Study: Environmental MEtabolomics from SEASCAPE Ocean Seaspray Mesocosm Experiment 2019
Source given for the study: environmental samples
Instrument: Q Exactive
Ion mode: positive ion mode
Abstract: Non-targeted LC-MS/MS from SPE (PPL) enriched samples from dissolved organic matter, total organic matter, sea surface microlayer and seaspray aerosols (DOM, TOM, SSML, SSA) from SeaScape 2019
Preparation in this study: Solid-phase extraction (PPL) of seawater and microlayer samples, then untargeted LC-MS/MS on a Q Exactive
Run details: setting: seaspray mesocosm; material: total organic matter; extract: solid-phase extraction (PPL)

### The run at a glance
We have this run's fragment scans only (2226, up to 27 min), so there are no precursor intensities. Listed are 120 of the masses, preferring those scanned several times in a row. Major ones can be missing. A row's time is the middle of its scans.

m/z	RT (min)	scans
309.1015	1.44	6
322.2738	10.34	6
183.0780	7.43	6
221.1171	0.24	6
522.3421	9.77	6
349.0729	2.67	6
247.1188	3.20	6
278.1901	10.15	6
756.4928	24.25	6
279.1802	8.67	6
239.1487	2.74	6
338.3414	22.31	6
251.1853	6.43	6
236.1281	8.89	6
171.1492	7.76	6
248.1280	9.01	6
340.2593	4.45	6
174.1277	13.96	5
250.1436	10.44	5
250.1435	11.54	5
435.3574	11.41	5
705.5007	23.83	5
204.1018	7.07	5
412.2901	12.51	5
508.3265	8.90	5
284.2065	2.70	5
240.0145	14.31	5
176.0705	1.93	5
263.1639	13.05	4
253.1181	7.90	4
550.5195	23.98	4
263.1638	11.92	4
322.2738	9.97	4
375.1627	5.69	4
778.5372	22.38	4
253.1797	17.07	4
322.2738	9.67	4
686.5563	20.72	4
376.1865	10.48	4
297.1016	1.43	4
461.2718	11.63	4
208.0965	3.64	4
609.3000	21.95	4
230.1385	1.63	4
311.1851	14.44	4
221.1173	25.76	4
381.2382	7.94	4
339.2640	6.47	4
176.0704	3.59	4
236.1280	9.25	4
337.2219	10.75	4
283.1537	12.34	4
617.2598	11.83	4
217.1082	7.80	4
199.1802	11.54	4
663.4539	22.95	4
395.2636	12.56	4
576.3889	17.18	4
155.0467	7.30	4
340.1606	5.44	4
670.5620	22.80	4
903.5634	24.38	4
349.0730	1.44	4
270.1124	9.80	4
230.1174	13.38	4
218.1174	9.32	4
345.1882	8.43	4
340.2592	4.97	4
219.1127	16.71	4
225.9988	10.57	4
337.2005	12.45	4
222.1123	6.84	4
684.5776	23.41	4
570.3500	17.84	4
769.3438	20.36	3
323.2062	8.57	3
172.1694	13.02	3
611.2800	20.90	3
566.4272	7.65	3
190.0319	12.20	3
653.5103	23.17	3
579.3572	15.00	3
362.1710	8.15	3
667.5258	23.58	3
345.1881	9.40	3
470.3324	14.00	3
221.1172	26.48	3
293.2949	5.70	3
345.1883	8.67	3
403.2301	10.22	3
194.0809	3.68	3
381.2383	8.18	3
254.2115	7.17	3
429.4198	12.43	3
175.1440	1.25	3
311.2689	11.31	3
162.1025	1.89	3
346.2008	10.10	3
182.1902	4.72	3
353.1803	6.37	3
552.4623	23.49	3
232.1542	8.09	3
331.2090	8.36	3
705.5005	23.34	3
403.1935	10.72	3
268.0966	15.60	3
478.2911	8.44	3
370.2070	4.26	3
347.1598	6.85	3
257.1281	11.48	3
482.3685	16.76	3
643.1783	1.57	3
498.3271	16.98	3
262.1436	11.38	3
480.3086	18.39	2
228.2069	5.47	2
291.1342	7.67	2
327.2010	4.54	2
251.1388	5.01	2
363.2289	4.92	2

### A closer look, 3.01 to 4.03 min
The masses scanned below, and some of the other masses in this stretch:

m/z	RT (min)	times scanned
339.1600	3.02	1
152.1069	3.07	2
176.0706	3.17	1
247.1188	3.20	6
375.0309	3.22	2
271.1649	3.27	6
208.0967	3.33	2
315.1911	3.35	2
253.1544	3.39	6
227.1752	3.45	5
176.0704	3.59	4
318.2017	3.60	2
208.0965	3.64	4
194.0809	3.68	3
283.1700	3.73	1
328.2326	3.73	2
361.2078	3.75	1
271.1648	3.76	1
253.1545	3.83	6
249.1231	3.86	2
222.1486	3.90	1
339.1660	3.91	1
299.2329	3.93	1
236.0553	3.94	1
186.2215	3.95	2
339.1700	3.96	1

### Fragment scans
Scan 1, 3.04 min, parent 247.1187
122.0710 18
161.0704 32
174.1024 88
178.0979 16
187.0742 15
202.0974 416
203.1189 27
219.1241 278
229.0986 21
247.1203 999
Ranked ion formulas (unconfirmed): C12H15N4O2+ 0.82. If C12H15N4O2+: peaks explained: 219.1241 C11H15N4O+, 202.0974 C11H12N3O+, 174.1024 C10H12N3+, 161.0704 C9H9N2O+. Losses from the precursor: CO to 219.1241, CH3NO to 202.0974.

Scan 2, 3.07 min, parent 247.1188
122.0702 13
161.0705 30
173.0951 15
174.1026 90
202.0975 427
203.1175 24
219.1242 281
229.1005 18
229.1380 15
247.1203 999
Ranked ion formulas (unconfirmed): C12H15N4O2+ 0.85. If C12H15N4O2+: peaks explained: 219.1242 C11H15N4O+, 202.0975 C11H12N3O+, 174.1026 C10H12N3+. Losses from the precursor: CO to 219.1242, CH3NO to 202.0975.

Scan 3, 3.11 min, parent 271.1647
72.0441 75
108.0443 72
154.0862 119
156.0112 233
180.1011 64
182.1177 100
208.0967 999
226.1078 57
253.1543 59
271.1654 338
Ion formula probably C13H23N2O4+. A better scan would help confirm this. Estimated probability 0.81.

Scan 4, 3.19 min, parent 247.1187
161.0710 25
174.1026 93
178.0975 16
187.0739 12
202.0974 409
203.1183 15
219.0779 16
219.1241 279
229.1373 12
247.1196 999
Assigned product ions: 219.1241 C11H15N4O+, 202.0974 C11H12N3O+, 174.1026 C10H12N3+, 161.0710 C9H9N2O+. Ion C12H15N4O2+, likely [M+H]+ of C12H14N4O2; structure open. Estimated probability 0.76.

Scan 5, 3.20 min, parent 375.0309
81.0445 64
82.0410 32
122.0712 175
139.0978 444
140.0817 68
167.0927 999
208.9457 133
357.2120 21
Ranked ion formulas (unconfirmed): C9H13N4NaO9P+ 0.63; C16H12ClN4O3S+ 0.11. If right, neutral C9H13N4O9P, [M+Na]+. If C9H13N4NaO9P+: assigned ions: 167.0927 C7H11N4O+, 139.0978 C6H11N4+, 122.0712 C6H8N3+.

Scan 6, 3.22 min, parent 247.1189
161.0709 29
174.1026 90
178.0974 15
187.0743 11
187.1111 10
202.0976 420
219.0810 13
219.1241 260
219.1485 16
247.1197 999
Fragment formulas: 219.1241 C11H15N4O+, 202.0976 C11H12N3O+, 174.1026 C10H12N3+, 161.0709 C9H9N2O+. Ion C12H15N4O2+, likely [M+H]+ of C12H14N4O2; structure open. Estimated probability 0.76.

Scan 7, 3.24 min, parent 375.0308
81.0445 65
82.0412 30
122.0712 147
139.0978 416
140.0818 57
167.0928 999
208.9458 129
Ranked ion formulas (unconfirmed): C9H13N4NaO9P+ 0.37. Low-mass fragments fit 167.0928 C7H11N4O+, 140.0818 C6H10N3O+, 139.0978 C6H11N4+, 122.0712 C6H8N3+, 81.0445 C4H5N2+.

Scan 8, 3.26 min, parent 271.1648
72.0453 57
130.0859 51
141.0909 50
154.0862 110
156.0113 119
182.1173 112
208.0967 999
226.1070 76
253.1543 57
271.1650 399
Assigned product ions: 226.1070 C11H16NO4+, 208.0967 C11H14NO3+, 182.1173 C10H16NO2+, 154.0862 C8H12NO2+. Ion C13H23N2O4+, likely [M+H]+ of C13H22N2O4; structure open. Estimated probability 0.72.

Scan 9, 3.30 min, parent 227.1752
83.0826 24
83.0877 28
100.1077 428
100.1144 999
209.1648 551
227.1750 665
Composition C12H23N2O2+; not identified further. A better scan would help confirm this. Much of the strong signal is not assigned to this ion.

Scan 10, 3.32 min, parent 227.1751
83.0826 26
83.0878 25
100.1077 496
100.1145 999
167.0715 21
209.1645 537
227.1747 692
Composition C12H23N2O2+; not identified further. A better scan would help confirm this. Much of the strong signal is not assigned to this ion.

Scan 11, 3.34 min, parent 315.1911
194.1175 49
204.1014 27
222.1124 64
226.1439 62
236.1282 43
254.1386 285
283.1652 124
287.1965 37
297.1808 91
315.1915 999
Fragment formulas: 297.1808 C15H25N2O4+, 283.1652 C14H23N2O4+, 254.1386 C13H20NO4+, 222.1124 C12H16NO3+. Ion formula probably C15H27N2O5+. Estimated probability 0.67.

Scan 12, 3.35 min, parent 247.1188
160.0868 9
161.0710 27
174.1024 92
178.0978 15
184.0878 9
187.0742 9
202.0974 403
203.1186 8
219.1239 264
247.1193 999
Peaks explained: 219.1239 C11H15N4O+, 202.0974 C11H12N3O+, 174.1024 C10H12N3+, 161.0710 C9H9N2O+. Ion C12H15N4O2+, likely [M+H]+ of C12H14N4O2; structure open. Estimated probability 0.76.

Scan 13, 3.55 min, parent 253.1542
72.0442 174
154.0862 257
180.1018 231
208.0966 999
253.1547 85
Fragment formulas: 208.0966 C11H14NO3+, 154.0862 C8H12NO2+. Ion C13H21N2O3+, likely [M+H]+ of C13H20N2O3; structure open. Estimated probability 0.76.
Ranked candidates for C13H20N2O3 [M+H]+:
  COc1ccc(OC(=O)N(C)C)c(CN(C)C)c1 (0.06)
  COc1ccc(CN(C)C)c(OC(=O)N(C)C)c1 (0.04)
  not listed (0.90)

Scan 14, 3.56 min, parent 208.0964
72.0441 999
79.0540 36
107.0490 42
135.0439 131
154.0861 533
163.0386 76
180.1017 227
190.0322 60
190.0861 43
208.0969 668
Fragment formulas: 180.1017 C10H14NO2+, 154.0861 C8H12NO2+, 72.0441 C3H6NO+. Composition C11H14NO3+; not identified further. Estimated probability 1.00.

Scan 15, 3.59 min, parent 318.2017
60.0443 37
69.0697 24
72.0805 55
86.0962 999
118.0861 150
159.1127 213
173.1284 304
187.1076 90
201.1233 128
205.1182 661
Assigned ions: 205.1182 C8H17N2O4+, 86.0962 C5H12N+. Ion C14H28N3O5+, likely [M+H]+ of C14H27N3O5; structure open. Estimated probability 1.00.
Ranked candidates for C14H27N3O5 [M+H]+:
  Ile-Ser-Val, CCC(C)C(N)C(=O)NC(CO)C(=O)NC(C(=O)O)C(C)C (0.44)
  not listed (0.56)

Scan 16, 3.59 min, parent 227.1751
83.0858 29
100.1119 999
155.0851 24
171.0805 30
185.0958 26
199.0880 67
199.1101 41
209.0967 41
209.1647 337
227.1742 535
Fragments: 209.1647 C12H21N2O+, 100.1119 C6H14N+. Ion C12H23N2O2+, likely [M+H]+ of C12H22N2O2; structure open. Estimated probability 0.81.

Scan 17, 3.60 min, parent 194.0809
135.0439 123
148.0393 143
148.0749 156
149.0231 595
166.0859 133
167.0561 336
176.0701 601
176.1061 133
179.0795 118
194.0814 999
Fragments: 176.0701 C10H10NO2+, 149.0231 C8H5O3+, 148.0749 C9H10NO+, 148.0393 C8H6NO2+. Ion C10H12NO3+, likely [M+H]+ of C10H11NO3; structure open. Estimated probability 0.85.

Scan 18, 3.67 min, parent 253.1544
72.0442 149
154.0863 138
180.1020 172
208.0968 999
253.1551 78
Ion C13H21N2O3+, likely [M+H]+ of C13H20N2O3; structure open. Estimated probability 0.76.
Ranked candidates for C13H20N2O3 [M+H]+:
  COc1ccc(OC(=O)N(C)C)c(CN(C)C)c1 (0.06)
  COc1ccc(CN(C)C)c(OC(=O)N(C)C)c1 (0.04)
  not listed (0.90)

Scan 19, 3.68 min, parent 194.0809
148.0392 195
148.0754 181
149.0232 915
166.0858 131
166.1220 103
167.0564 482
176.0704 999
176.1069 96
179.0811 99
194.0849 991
Ion C10H12NO3+, likely [M+H]+ of C10H11NO3; structure open. Estimated probability 0.86.

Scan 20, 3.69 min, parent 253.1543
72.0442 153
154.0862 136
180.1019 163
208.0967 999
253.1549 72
Ion C13H21N2O3+, likely [M+H]+ of C13H20N2O3; structure open. Estimated probability 0.76.
Ranked candidates for C13H20N2O3 [M+H]+:
  COc1ccc(OC(=O)N(C)C)c(CN(C)C)c1 (0.06)
  COc1ccc(CN(C)C)c(OC(=O)N(C)C)c1 (0.04)
  not listed (0.90)

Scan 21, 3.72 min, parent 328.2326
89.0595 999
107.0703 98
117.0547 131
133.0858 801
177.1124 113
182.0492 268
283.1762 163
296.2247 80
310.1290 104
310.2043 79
Peaks explained: 177.1124 C8H17O4+, 133.0858 C6H13O3+, 117.0547 C5H9O3+, 107.0703 C4H11O3+, 89.0595 C4H9O2+. Ion C14H34NO7+, likely [M+NH4]+ of C14H30O7; structure open. Estimated probability 0.75.
Ranked candidates for C14H30O7 [M+NH4]+:
  CCOCCOCCOCCOCCOCCOCCO (0.14)
  CCC(O)COCCOCCOCCOCCOCCO (0.04)
  not listed (0.82)

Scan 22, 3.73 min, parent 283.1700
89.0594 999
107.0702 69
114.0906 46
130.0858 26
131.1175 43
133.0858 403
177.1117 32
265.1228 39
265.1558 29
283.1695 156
Low-mass fragments fit 133.0858 C6H13O3+, 107.0702 C4H11O3+, 89.0594 C4H9O2+. Often a marker: 133.0858 (polyethylene glycol unit), 89.0594 (polyethylene glycol unit); isomers are possible.

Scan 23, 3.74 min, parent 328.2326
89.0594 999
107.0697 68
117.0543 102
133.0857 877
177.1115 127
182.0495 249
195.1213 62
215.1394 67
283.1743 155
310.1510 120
Fragment formulas: 283.1743 C12H27O7+, 177.1115 C8H17O4+, 133.0857 C6H13O3+, 89.0594 C4H9O2+. Ion C14H34NO7+, likely [M+NH4]+ of C14H30O7; structure open. Estimated probability 0.77.
Ranked candidates for C14H30O7 [M+NH4]+:
  CCOCCOCCOCCOCCOCCOCCO (0.14)
  CCC(O)COCCOCCOCCOCCOCCO (0.04)
  not listed (0.82)

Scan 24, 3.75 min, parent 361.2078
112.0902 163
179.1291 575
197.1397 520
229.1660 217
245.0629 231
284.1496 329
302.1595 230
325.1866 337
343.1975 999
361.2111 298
Peaks explained: 343.1975 C15H27N4O5+, 197.1397 C9H17N4O+, 179.1291 C9H15N4+. Ion formula probably C15H29N4O6+. Estimated probability 0.65.

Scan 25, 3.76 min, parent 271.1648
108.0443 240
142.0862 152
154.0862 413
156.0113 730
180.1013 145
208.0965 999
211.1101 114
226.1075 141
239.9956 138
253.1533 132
Ion formula probably C13H23N2O4+. Estimated probability 0.63.

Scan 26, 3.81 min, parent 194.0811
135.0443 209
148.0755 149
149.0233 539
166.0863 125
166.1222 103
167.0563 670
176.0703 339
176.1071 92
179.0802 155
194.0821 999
Peaks explained: 176.0703 C10H10NO2+, 149.0233 C8H5O3+, 148.0755 C9H10NO+, 135.0443 C8H7O2+. Ion C10H12NO3+, likely [M+H]+ of C10H11NO3; structure open. Estimated probability 0.85.

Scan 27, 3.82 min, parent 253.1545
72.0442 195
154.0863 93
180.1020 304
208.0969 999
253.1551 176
Fragments: 208.0969 C11H14NO3+, 180.1020 C10H14NO2+. Ion C13H21N2O3+, likely [M+H]+ of C13H20N2O3; structure open. Estimated probability 0.76.
Ranked candidates for C13H20N2O3 [M+H]+:
  COc1ccc(OC(=O)N(C)C)c(CN(C)C)c1 (0.06)
  COc1ccc(CN(C)C)c(OC(=O)N(C)C)c1 (0.04)
  not listed (0.90)

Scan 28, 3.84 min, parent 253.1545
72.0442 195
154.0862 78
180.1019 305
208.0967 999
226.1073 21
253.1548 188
Ion C13H21N2O3+, likely [M+H]+ of C13H20N2O3; structure open. Estimated probability 0.76.
Ranked candidates for C13H20N2O3 [M+H]+:
  COc1ccc(OC(=O)N(C)C)c(CN(C)C)c1 (0.06)
  COc1ccc(CN(C)C)c(OC(=O)N(C)C)c1 (0.04)
  not listed (0.90)

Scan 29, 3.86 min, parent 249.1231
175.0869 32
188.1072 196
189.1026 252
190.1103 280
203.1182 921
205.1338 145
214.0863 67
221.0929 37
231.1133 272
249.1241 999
Fragments: 231.1133 C13H15N2O2+, 203.1182 C12H15N2O+, 189.1026 C11H13N2O+, 188.1072 C12H14NO+. Ion C13H17N2O3+, likely [M+H]+ of C13H16N2O3; structure open. Estimated probability 0.71.

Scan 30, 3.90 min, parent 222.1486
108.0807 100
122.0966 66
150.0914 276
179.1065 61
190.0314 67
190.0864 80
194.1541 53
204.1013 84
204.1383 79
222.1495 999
Fragments: 204.1383 C13H18NO+, 150.0914 C9H12NO+, 108.0807 C7H10N+. Composition C13H20NO2+; not identified further. Estimated probability 0.99.

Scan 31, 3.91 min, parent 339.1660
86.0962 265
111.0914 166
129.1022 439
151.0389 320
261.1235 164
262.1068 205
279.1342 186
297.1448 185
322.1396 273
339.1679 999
Ion formula probably C15H23N4O5+. Estimated probability 0.63.

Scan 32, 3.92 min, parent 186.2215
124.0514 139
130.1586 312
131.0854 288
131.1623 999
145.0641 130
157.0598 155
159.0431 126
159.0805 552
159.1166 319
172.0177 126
Composition C12H28N+; not identified further. A better scan would help confirm this. Much of the strong signal is not assigned to this ion.

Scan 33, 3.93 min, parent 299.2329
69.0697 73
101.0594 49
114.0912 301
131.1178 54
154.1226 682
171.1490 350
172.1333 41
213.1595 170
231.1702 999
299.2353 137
Assigned ions: 231.1702 C11H23N2O3+, 171.1490 C9H19N2O+, 154.1226 C9H16NO+. Ion C16H31N2O3+, likely [M+H]+ of C16H30N2O3; structure open. Estimated probability 0.73.

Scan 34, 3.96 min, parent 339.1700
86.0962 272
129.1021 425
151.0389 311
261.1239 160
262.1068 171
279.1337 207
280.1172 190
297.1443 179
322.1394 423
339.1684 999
Losses from the precursor: C6H6 to 261.1239. Low-mass fragments fit 129.1021 C6H13N2O+, 86.0962 C5H12N+. Often a marker: 86.0962 (leucine or isoleucine immonium); isomers are possible.

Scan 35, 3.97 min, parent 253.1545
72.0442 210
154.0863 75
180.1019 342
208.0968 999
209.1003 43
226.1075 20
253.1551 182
Assigned product ions: 208.0968 C11H14NO3+, 180.1019 C10H14NO2+, 72.0442 C3H6NO+. Ion C13H21N2O3+, likely [M+H]+ of C13H20N2O3; structure open. Estimated probability 0.76.
Ranked candidates for C13H20N2O3 [M+H]+:
  COc1ccc(OC(=O)N(C)C)c(CN(C)C)c1 (0.06)
  COc1ccc(CN(C)C)c(OC(=O)N(C)C)c1 (0.04)
  not listed (0.90)

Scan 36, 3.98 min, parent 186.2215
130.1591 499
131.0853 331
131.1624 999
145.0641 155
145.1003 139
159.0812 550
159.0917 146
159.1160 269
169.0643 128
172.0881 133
Composition C12H28N+; not identified further. Much of the strong signal is not assigned to this ion.

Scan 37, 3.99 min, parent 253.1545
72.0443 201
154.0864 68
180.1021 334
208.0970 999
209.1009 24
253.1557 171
Assigned product ions: 208.0970 C11H14NO3+, 180.1021 C10H14NO2+, 154.0864 C8H12NO2+, 72.0443 C3H6NO+. Ion C13H21N2O3+, likely [M+H]+ of C13H20N2O3; structure open. Estimated probability 0.76.
Ranked candidates for C13H20N2O3 [M+H]+:
  COc1ccc(OC(=O)N(C)C)c(CN(C)C)c1 (0.06)
  COc1ccc(CN(C)C)c(OC(=O)N(C)C)c1 (0.04)
  not listed (0.90)

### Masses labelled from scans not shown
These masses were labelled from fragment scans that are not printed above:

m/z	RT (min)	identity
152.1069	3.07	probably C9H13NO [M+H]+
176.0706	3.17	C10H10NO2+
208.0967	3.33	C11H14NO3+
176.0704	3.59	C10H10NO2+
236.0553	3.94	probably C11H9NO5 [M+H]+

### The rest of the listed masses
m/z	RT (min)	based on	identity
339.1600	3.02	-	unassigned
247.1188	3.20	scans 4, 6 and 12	probably C12H14N4O2 [M+H]+
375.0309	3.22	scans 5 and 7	unassigned
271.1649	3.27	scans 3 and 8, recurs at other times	probably C13H22N2O4 [M+H]+ (perhaps background, or a peak's tail)
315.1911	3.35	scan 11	tentatively C15H27N2O5+
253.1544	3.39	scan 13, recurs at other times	probably C13H20N2O3 [M+H]+ (perhaps background, or a peak's tail)
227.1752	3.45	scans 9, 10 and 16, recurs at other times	probably C12H22N2O2 [M+H]+ (perhaps background, or a peak's tail)
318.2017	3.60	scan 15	probably C14H27N3O5 [M+H]+
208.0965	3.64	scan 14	C11H14NO3+
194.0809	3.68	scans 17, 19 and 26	probably C10H11NO3 [M+H]+
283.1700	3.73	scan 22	unassigned
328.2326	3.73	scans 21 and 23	probably C14H30O7 [M+NH4]+
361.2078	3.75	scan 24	tentatively C15H29N4O6+
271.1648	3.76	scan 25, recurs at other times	tentatively C13H23N2O4+ (perhaps background, or a peak's tail)
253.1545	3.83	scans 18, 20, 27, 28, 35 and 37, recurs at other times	probably C13H20N2O3 [M+H]+ (perhaps background, or a peak's tail)
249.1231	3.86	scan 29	probably C13H16N2O3 [M+H]+
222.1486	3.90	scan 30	C13H20NO2+
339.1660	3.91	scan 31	tentatively C15H23N4O5+
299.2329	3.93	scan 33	probably C16H30N2O3 [M+H]+
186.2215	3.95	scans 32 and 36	probably C12H28N+ (the spectrum may be mixed)
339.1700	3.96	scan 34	unassigned